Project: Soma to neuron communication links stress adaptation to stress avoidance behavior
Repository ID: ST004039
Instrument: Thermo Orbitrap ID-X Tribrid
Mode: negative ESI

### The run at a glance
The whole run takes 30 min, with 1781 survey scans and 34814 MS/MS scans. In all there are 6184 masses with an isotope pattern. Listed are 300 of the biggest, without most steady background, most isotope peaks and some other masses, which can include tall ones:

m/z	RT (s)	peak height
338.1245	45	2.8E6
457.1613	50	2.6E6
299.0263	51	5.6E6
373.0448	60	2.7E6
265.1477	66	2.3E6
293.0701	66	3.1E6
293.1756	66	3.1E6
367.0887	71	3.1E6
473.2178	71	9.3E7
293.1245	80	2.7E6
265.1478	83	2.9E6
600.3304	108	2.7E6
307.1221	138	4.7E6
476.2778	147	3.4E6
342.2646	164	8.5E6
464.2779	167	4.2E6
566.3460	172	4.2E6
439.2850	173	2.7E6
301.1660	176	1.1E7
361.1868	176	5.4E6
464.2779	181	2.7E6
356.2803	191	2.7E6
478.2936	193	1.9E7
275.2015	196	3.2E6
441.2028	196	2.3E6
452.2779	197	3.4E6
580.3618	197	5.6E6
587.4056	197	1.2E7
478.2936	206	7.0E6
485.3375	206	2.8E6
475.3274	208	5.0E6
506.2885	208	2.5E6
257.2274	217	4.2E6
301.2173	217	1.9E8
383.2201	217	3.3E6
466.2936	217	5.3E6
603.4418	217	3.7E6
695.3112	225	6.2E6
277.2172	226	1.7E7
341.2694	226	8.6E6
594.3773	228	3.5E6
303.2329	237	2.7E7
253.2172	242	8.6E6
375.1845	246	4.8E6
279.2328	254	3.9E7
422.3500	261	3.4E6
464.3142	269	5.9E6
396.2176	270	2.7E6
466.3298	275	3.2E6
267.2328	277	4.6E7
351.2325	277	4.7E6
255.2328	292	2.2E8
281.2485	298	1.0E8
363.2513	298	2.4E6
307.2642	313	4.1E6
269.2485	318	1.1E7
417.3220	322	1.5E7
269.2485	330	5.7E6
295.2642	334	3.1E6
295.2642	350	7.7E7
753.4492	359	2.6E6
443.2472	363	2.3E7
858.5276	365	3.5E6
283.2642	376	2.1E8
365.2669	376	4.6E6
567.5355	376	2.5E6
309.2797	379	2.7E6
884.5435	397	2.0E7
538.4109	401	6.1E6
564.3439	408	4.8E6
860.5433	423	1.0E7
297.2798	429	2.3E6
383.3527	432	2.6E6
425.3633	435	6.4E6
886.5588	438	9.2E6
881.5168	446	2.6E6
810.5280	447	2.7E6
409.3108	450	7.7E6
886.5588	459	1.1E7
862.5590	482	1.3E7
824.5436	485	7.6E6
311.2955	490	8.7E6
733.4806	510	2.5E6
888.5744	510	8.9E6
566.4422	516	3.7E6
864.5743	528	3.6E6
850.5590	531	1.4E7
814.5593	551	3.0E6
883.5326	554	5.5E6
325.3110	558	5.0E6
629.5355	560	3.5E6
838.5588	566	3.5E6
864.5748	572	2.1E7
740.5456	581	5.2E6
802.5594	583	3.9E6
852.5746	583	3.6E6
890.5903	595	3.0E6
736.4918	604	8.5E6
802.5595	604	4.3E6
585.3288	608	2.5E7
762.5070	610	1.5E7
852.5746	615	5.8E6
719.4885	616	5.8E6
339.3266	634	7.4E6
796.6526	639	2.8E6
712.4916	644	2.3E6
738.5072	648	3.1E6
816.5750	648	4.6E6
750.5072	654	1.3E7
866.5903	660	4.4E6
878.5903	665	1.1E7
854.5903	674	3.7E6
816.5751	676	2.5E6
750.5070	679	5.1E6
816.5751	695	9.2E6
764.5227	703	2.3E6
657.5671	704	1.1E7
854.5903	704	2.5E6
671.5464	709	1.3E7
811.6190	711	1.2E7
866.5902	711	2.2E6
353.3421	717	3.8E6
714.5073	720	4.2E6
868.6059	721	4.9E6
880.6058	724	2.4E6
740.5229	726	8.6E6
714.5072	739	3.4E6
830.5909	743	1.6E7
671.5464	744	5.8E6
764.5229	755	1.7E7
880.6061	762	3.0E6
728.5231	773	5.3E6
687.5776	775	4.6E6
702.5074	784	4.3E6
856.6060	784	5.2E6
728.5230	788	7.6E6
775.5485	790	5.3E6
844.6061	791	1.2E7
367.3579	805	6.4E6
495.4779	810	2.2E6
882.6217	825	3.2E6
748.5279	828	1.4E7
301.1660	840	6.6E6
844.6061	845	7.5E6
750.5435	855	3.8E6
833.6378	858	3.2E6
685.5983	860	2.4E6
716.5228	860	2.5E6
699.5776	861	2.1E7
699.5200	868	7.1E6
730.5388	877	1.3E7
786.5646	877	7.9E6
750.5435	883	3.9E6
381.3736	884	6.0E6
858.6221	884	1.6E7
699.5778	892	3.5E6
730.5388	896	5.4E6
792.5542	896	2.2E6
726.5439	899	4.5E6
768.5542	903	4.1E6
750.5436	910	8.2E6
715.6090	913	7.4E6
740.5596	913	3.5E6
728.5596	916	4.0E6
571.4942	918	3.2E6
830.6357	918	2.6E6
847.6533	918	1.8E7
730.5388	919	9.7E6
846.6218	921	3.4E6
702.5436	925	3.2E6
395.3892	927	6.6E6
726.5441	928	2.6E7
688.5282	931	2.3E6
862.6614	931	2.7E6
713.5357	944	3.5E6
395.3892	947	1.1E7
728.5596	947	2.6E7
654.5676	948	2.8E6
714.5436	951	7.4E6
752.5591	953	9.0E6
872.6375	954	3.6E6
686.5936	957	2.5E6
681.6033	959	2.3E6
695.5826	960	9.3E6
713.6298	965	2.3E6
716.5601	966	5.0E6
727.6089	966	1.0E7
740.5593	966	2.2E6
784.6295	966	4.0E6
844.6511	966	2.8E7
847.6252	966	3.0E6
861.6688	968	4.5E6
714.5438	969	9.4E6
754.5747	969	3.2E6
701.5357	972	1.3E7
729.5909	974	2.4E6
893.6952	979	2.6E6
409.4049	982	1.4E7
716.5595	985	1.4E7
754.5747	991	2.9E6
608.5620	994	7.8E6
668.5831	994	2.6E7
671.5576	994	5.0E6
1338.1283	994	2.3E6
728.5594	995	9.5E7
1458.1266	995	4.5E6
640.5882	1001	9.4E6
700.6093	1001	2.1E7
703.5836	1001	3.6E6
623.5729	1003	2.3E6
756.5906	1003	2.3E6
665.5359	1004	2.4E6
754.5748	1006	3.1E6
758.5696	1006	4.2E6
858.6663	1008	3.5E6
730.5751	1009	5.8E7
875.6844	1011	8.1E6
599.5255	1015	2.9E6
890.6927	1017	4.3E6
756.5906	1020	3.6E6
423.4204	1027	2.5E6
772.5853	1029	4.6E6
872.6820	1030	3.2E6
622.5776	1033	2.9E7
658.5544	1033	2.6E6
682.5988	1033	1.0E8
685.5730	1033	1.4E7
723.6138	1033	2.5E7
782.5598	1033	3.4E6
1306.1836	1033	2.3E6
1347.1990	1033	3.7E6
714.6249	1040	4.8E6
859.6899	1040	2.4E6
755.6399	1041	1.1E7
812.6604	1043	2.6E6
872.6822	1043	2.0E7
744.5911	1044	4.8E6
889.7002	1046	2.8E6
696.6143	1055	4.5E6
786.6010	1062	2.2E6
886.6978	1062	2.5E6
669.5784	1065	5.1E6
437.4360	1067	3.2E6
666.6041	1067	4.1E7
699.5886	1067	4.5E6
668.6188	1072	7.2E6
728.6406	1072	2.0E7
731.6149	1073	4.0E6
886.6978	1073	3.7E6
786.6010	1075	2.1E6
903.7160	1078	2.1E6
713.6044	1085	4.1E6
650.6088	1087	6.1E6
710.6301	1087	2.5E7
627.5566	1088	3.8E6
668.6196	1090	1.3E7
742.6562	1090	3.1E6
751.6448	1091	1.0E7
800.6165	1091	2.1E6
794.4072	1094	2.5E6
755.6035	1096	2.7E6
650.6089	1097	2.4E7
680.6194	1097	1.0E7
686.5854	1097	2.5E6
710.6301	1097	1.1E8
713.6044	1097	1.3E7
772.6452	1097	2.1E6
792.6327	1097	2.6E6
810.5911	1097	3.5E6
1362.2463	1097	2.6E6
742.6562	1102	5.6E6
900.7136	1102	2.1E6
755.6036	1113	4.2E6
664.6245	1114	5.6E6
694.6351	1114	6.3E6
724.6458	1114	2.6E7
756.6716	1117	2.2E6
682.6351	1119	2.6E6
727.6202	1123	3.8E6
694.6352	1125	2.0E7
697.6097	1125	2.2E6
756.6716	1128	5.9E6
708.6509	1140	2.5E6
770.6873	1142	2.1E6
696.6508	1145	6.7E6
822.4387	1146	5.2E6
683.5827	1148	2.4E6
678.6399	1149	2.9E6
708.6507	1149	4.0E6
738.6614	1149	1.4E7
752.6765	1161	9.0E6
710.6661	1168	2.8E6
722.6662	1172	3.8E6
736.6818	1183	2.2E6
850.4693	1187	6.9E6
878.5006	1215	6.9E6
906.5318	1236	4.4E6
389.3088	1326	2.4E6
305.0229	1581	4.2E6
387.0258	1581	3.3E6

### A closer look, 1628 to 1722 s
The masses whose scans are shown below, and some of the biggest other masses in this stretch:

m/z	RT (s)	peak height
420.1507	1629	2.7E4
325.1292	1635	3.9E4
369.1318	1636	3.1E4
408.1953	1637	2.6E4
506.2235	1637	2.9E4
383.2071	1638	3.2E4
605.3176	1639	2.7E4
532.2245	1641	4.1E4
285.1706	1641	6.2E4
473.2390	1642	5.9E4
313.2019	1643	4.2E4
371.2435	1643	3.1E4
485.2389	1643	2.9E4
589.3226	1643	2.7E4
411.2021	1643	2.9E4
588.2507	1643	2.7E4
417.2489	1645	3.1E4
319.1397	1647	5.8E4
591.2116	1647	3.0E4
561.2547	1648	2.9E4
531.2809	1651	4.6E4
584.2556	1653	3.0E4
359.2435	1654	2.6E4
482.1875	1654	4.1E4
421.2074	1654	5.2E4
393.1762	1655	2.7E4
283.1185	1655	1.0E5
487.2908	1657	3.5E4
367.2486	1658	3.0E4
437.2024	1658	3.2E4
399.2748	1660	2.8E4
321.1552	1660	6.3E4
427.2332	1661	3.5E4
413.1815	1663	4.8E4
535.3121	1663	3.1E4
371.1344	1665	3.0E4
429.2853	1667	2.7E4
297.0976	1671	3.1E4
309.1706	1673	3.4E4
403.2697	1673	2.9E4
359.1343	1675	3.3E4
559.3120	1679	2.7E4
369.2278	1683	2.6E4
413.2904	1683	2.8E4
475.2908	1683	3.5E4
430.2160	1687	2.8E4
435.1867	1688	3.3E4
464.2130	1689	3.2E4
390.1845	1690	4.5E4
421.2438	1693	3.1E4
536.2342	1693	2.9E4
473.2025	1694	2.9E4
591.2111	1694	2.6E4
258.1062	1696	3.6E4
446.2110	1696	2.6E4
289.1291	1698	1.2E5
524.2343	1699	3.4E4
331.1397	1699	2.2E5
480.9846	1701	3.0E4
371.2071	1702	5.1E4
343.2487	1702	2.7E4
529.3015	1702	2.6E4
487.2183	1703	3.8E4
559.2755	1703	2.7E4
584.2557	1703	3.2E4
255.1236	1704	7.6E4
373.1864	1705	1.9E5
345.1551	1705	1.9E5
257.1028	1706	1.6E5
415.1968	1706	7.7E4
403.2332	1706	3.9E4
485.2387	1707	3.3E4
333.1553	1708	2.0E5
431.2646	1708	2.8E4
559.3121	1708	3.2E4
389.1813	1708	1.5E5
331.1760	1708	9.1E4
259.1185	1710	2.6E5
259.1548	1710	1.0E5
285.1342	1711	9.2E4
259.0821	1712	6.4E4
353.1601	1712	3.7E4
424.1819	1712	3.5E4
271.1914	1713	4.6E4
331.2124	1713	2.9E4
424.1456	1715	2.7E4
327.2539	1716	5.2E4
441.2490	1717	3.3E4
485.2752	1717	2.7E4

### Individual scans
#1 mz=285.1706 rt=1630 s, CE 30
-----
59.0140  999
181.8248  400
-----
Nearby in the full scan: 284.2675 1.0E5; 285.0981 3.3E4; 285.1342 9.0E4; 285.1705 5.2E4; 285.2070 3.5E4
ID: Best ion formula, uncertain: C15H25O5-. This scan alone may not settle the call. The spectrum may be mixed.
Peaks:
- 59.0140: C2H3O2-

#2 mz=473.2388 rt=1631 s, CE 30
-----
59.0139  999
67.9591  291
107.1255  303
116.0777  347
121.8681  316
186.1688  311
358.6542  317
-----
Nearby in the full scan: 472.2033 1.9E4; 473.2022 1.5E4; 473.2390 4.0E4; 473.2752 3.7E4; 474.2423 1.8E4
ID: Best ion formula, uncertain: C23H37O10-. This scan alone may not settle the call. Some main peaks are unassigned, so the spectrum may be mixed. The spectrum may be mixed.

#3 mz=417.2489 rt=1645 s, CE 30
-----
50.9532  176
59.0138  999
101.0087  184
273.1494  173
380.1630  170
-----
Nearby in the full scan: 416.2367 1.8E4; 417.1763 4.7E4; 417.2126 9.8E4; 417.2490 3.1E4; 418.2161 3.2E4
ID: Best ion formula, uncertain: C21H37O8-. The spectrum may be mixed.
Peaks:
- 59.0138: C2H3O2-

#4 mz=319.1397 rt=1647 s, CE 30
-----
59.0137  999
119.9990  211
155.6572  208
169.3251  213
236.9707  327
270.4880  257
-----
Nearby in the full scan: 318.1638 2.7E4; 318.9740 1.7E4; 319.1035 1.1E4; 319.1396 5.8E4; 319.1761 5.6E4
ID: Best ion formula, uncertain: C14H23O8-. Some main peaks are unassigned, so the spectrum may be mixed. The spectrum may be mixed.

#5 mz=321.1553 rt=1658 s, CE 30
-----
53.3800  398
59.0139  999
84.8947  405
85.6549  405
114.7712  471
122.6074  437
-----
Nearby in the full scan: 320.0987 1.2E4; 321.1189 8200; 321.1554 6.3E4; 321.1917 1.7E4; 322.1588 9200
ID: The ion is C14H25O8-. This scan alone may not settle the call. Some main peaks are unassigned, so the spectrum may be mixed.

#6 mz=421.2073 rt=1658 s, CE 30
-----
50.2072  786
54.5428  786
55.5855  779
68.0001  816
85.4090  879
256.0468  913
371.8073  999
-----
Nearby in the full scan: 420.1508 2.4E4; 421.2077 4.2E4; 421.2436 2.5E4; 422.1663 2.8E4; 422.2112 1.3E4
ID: Best ion formula, uncertain: C19H33O10-. This scan alone may not settle the call. Some main peaks are unassigned, so the spectrum may be mixed.

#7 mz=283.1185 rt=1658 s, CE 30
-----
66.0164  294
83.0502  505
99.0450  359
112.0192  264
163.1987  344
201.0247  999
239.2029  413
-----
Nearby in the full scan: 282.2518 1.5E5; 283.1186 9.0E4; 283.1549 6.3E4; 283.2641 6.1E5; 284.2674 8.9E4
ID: Best ion formula, uncertain: C14H19O6-. This scan alone may not settle the call. The spectrum may be mixed.

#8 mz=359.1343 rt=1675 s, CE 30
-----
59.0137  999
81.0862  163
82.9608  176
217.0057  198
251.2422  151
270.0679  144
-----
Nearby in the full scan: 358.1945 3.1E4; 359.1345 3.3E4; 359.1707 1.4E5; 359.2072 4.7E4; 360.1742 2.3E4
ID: Best ion formula, uncertain: C16H23O9-. The spectrum may be mixed.
Peaks:
- 59.0137: C2H3O2-

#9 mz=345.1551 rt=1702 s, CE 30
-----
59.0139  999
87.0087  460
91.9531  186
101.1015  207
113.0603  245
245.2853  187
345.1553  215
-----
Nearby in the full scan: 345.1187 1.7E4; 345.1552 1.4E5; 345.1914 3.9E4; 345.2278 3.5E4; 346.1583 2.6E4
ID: The ion is C16H25O8-.
Peaks:
- 59.0139: C2H3O2-
- 87.0087: C3H3O3-
- 113.0603: C6H9O2-
- 345.1553: C16H25O8- (precursor)

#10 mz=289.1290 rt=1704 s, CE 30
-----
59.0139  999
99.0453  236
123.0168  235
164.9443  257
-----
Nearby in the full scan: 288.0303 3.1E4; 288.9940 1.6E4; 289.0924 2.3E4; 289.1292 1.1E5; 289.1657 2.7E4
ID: The ion is C13H21O7-.
Peaks:
- 59.0139: C2H3O2-
- 99.0453: C5H7O2-

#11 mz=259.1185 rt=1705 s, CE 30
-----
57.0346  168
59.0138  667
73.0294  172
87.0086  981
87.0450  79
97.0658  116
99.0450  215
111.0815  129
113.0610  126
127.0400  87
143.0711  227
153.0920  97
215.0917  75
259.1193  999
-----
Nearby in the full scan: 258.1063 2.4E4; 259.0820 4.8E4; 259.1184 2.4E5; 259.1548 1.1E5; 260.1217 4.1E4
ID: The ion is C12H19O6-.
Peaks:
- 57.0346: C3H5O-
- 59.0138: C2H3O2-
- 73.0294: C3H5O2-
- 87.0086: C3H3O3-
- 87.0450: C4H7O2-
- 97.0658: C6H9O-
- 99.0450: C5H7O2-
- 111.0815: C7H11O-
- 113.0610: C6H9O2-
- 127.0400: C6H7O3-
- 143.0711: C7H11O3-
- 153.0920: C9H13O2-
- 215.0917: C10H15O5-
- 259.1193: C12H19O6- (precursor)

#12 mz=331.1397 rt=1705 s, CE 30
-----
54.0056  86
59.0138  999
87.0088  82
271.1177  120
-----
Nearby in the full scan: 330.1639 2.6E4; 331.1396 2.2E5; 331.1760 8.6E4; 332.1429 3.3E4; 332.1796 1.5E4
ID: The ion is C15H23O8-.
Peaks:
- 59.0138: C2H3O2-
- 87.0088: C3H3O3-

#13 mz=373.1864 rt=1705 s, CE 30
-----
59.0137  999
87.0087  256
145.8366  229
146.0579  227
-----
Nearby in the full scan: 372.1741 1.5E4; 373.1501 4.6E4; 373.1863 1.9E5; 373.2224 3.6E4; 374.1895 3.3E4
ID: The ion is C18H29O8-.
Peaks:
- 59.0137: C2H3O2-
- 87.0087: C3H3O3-

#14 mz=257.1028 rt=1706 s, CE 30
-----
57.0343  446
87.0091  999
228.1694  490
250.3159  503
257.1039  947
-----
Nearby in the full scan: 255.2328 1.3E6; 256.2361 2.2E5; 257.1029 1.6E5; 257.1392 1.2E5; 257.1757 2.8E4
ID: The ion is C12H17O6-.
Peaks:
- 57.0343: C3H5O-
- 87.0091: C3H3O3-
- 257.1039: C12H17O6- (precursor)
Candidates for C12H18O6 [M-H]-, with the chance of each:
- C=CC(=O)OOC(=O)C(C)=CC(O)(O)C(C)(C)C, p=6%
- CC1(C)OC2CCC3OC(C)(C(=O)O)OC3C2O1 (in silico), p=4%
- something else, p=90%

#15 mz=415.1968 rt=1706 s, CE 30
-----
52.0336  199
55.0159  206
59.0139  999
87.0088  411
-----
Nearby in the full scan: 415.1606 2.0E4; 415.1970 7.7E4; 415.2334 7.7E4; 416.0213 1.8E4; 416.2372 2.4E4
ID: The ion is C20H31O9-.
Peaks:
- 59.0139: C2H3O2-
- 87.0088: C3H3O3-

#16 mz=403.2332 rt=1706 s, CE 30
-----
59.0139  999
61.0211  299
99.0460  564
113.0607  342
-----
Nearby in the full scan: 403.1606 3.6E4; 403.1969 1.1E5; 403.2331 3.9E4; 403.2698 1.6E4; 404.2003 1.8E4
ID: The ion is C20H35O8-.
Peaks:
- 59.0139: C2H3O2-
- 99.0460: C5H7O2-
- 113.0607: C6H9O2-

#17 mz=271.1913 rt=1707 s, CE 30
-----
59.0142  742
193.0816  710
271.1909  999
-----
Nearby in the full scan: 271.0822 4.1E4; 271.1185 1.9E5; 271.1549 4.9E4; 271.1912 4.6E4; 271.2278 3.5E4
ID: The ion is C15H27O4-.
Peaks:
- 59.0142: C2H3O2-
- 271.1909: C15H27O4- (precursor)

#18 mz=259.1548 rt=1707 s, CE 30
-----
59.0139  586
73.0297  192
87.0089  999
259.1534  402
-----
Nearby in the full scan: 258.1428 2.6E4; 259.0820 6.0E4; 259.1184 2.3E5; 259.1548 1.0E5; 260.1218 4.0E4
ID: The ion is C13H23O5-.
Peaks:
- 59.0139: C2H3O2-
- 73.0297: C3H5O2-
- 87.0089: C3H3O3-
- 259.1534: C13H23O5- (precursor)

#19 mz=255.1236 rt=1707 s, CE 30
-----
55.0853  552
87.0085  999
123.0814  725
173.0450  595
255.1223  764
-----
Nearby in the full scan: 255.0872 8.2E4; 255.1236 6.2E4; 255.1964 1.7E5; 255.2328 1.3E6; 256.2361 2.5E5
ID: The ion is C13H19O5-.
Peaks:
- 87.0085: C3H3O3-
- 123.0814: C8H11O-
- 173.0450: C7H9O5-
- 255.1223: C13H19O5- (precursor)

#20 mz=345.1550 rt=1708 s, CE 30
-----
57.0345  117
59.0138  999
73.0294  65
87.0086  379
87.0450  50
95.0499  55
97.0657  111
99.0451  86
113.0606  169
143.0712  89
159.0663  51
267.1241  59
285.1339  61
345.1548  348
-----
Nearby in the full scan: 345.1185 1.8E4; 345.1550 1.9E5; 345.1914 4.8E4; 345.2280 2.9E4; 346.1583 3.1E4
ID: The ion is C16H25O8-.
Peaks:
- 57.0345: C3H5O-
- 59.0138: C2H3O2-
- 73.0294: C3H5O2-
- 87.0086: C3H3O3-
- 87.0450: C4H7O2-
- 95.0499: C6H7O-
- 97.0657: C6H9O-
- 99.0451: C5H7O2-
- 113.0606: C6H9O2-
- 143.0712: C7H11O3-
- 159.0663: C7H11O4-
- 267.1241: C14H19O5-
- 285.1339: C14H21O6-
- 345.1548: C16H25O8- (precursor)

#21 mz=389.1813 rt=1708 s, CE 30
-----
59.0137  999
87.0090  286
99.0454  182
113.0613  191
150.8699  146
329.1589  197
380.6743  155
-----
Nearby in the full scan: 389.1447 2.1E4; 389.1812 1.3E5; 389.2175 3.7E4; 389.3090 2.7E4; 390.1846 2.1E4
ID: The ion is C18H29O9-.
Peaks:
- 59.0137: C2H3O2-
- 87.0090: C3H3O3-
- 99.0454: C5H7O2-
- 113.0613: C6H9O2-

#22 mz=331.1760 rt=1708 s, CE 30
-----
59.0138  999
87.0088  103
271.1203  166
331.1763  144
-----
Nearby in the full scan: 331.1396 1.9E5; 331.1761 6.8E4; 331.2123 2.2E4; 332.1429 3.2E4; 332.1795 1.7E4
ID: The ion is C16H27O7-.
Peaks:
- 59.0138: C2H3O2-
- 87.0088: C3H3O3-
- 331.1763: C16H27O7- (precursor)

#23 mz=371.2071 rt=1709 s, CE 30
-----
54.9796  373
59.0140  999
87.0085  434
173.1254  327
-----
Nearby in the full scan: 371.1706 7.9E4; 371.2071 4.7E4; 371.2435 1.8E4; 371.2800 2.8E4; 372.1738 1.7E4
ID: The ion is C19H31O7-.
Peaks:
- 59.0140: C2H3O2-
- 87.0085: C3H3O3-

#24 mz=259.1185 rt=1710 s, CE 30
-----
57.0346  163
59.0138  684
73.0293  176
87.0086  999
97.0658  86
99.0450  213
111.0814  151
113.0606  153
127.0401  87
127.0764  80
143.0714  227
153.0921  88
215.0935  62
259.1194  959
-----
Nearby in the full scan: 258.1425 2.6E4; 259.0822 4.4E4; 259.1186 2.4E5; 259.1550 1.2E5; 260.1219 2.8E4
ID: The ion is C12H19O6-.
Peaks:
- 57.0346: C3H5O-
- 59.0138: C2H3O2-
- 73.0293: C3H5O2-
- 87.0086: C3H3O3-
- 97.0658: C6H9O-
- 99.0450: C5H7O2-
- 111.0814: C7H11O-
- 113.0606: C6H9O2-
- 127.0401: C6H7O3-
- 127.0764: C7H11O2-
- 143.0714: C7H11O3-
- 153.0921: C9H13O2-
- 259.1194: C12H19O6- (precursor)

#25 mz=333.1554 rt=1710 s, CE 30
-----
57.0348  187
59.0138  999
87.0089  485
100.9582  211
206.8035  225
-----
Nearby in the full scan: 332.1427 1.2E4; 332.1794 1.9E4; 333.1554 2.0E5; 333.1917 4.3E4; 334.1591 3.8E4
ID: The ion is C15H25O8-.
Peaks:
- 57.0348: C3H5O-
- 59.0138: C2H3O2-
- 87.0089: C3H3O3-

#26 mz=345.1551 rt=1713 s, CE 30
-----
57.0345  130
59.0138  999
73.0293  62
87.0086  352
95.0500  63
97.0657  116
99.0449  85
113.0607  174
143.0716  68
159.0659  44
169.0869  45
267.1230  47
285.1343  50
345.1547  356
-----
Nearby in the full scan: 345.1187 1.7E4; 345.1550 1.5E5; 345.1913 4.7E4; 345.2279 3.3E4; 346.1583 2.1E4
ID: The ion is C16H25O8-.
Peaks:
- 57.0345: C3H5O-
- 59.0138: C2H3O2-
- 73.0293: C3H5O2-
- 87.0086: C3H3O3-
- 95.0500: C6H7O-
- 97.0657: C6H9O-
- 99.0449: C5H7O2-
- 113.0607: C6H9O2-
- 143.0716: C7H11O3-
- 159.0659: C7H11O4-
- 169.0869: C9H13O3-
- 267.1230: C14H19O5-
- 285.1343: C14H21O6-
- 345.1547: C16H25O8- (precursor)

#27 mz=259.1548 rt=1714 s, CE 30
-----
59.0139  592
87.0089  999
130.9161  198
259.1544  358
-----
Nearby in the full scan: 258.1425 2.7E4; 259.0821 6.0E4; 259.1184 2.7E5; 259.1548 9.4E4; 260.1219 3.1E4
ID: The ion is C13H23O5-.
Peaks:
- 59.0139: C2H3O2-
- 87.0089: C3H3O3-
- 259.1544: C13H23O5- (precursor)

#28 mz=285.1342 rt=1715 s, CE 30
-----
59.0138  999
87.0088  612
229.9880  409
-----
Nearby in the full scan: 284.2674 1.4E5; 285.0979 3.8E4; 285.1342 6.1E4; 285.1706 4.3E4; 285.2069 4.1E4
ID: The ion is C14H21O6-.
Peaks:
- 59.0138: C2H3O2-
- 87.0088: C3H3O3-

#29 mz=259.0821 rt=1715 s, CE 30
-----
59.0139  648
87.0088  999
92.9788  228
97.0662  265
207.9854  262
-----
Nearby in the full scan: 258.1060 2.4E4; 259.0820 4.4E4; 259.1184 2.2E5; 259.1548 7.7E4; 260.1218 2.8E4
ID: The ion is C11H15O7-.
Peaks:
- 59.0139: C2H3O2-
- 87.0088: C3H3O3-
- 97.0662: C6H9O-
Candidates for C11H16O7 [M-H]-, with the chance of each:
- CC(=O)C1(O)OC(C)C(O)(C(C)=O)C1(O)C(C)=O, p=9%
- CC(=O)OC1C(C)OC(O)(C(C)=O)C1(O)C(C)=O, p=7%
- methyl 4,6-diacetyloxyoxane-2-carboxylate, COC(=O)C1CC(OC(C)=O)CC(OC(C)=O)O1, p=5%
- something else, p=79%

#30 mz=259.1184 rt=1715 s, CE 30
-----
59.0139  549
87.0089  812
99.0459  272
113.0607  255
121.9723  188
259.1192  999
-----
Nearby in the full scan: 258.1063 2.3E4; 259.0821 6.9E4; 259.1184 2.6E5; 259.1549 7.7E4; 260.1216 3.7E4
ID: The ion is C12H19O6-.
Peaks:
- 59.0139: C2H3O2-
- 87.0089: C3H3O3-
- 99.0459: C5H7O2-
- 113.0607: C6H9O2-
- 259.1192: C12H19O6- (precursor)

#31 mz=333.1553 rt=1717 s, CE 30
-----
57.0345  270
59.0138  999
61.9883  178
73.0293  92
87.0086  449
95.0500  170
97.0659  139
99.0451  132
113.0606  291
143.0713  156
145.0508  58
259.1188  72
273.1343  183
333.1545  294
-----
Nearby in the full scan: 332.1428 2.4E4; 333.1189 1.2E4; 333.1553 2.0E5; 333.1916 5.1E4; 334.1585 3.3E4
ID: The ion is C15H25O8-.
Peaks:
- 57.0345: C3H5O-
- 59.0138: C2H3O2-
- 73.0293: C3H5O2-
- 87.0086: C3H3O3-
- 95.0500: C6H7O-
- 97.0659: C6H9O-
- 99.0451: C5H7O2-
- 113.0606: C6H9O2-
- 143.0713: C7H11O3-
- 145.0508: C6H9O4-
- 259.1188: C12H19O6-
- 273.1343: C13H21O6-
- 333.1545: C15H25O8- (precursor)

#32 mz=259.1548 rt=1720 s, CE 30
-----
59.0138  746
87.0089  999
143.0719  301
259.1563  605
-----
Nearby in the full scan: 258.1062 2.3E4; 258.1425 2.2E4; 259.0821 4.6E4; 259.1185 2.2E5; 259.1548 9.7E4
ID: The ion is C13H23O5-.
Peaks:
- 59.0138: C2H3O2-
- 87.0089: C3H3O3-
- 143.0719: C7H11O3-
- 259.1563: C13H23O5- (precursor)

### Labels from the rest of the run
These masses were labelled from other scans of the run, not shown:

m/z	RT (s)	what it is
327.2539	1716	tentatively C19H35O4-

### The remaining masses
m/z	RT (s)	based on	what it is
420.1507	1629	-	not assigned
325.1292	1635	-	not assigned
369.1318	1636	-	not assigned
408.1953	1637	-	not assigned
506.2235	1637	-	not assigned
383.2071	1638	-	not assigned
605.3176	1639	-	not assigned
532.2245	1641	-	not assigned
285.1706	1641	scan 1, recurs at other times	tentatively C15H25O5- (the spectrum may be mixed) (perhaps background, or a peak's tail)
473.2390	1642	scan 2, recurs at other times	tentatively C23H37O10- (the spectrum may be mixed) (perhaps background, or a peak's tail)
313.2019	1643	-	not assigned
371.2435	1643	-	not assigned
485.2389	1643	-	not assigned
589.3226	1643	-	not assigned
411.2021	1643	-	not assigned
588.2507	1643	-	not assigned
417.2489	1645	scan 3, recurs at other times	tentatively C21H37O8- (the spectrum may be mixed) (perhaps background, or a peak's tail)
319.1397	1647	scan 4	tentatively C14H23O8- (the spectrum may be mixed)
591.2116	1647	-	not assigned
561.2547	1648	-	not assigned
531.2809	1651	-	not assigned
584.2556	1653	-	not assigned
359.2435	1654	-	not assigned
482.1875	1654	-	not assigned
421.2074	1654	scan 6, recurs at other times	tentatively C19H33O10- (the spectrum may be mixed) (perhaps background, or a peak's tail)
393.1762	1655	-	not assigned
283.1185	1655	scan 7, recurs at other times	tentatively C14H19O6- (the spectrum may be mixed) (perhaps background, or a peak's tail)
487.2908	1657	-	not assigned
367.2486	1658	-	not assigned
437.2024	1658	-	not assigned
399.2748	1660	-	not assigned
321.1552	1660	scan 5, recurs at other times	probably C14H25O8- (the spectrum may be mixed) (perhaps background, or a peak's tail)
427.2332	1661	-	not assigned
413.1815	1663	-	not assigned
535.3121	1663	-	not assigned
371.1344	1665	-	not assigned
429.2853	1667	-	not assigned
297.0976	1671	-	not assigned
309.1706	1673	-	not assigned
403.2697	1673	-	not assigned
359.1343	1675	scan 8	tentatively C16H23O9- (the spectrum may be mixed)
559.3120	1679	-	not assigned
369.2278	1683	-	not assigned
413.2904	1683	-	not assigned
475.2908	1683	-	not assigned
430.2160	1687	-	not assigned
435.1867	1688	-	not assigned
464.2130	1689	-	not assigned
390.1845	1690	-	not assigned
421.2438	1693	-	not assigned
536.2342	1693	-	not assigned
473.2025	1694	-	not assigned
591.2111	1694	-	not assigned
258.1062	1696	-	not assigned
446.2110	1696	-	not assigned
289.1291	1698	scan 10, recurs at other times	C13H21O7- (perhaps background, or a peak's tail)
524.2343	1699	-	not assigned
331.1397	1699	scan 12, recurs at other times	C15H23O8- (perhaps background, or a peak's tail)
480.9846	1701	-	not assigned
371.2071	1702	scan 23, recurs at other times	C19H31O7- (perhaps background, or a peak's tail)
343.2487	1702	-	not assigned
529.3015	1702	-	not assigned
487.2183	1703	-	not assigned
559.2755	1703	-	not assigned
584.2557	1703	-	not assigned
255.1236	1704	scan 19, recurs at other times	C13H19O5- (perhaps background, or a peak's tail)
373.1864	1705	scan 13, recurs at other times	C18H29O8- (perhaps background, or a peak's tail)
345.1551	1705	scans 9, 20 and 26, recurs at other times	C16H25O8- (perhaps background, or a peak's tail)
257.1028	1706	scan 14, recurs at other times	C12H17O6- (perhaps background, or a peak's tail)
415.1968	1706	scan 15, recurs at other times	C20H31O9- (perhaps background, or a peak's tail)
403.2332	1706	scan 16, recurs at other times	C20H35O8- (perhaps background, or a peak's tail)
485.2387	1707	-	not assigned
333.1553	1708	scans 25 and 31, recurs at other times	C15H25O8- (perhaps background, or a peak's tail)
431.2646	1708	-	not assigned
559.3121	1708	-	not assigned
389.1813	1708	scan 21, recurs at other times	C18H29O9- (perhaps background, or a peak's tail)
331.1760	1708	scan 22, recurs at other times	C16H27O7- (perhaps background, or a peak's tail)
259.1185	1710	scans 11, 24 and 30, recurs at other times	C12H19O6- (perhaps background, or a peak's tail)
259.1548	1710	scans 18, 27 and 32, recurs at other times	C13H23O5- (perhaps background, or a peak's tail)
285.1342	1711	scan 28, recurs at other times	C14H21O6- (perhaps background, or a peak's tail)
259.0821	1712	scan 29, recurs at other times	C11H15O7- (perhaps background, or a peak's tail)
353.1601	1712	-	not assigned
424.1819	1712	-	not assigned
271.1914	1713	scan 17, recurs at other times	C15H27O4- (perhaps background, or a peak's tail)
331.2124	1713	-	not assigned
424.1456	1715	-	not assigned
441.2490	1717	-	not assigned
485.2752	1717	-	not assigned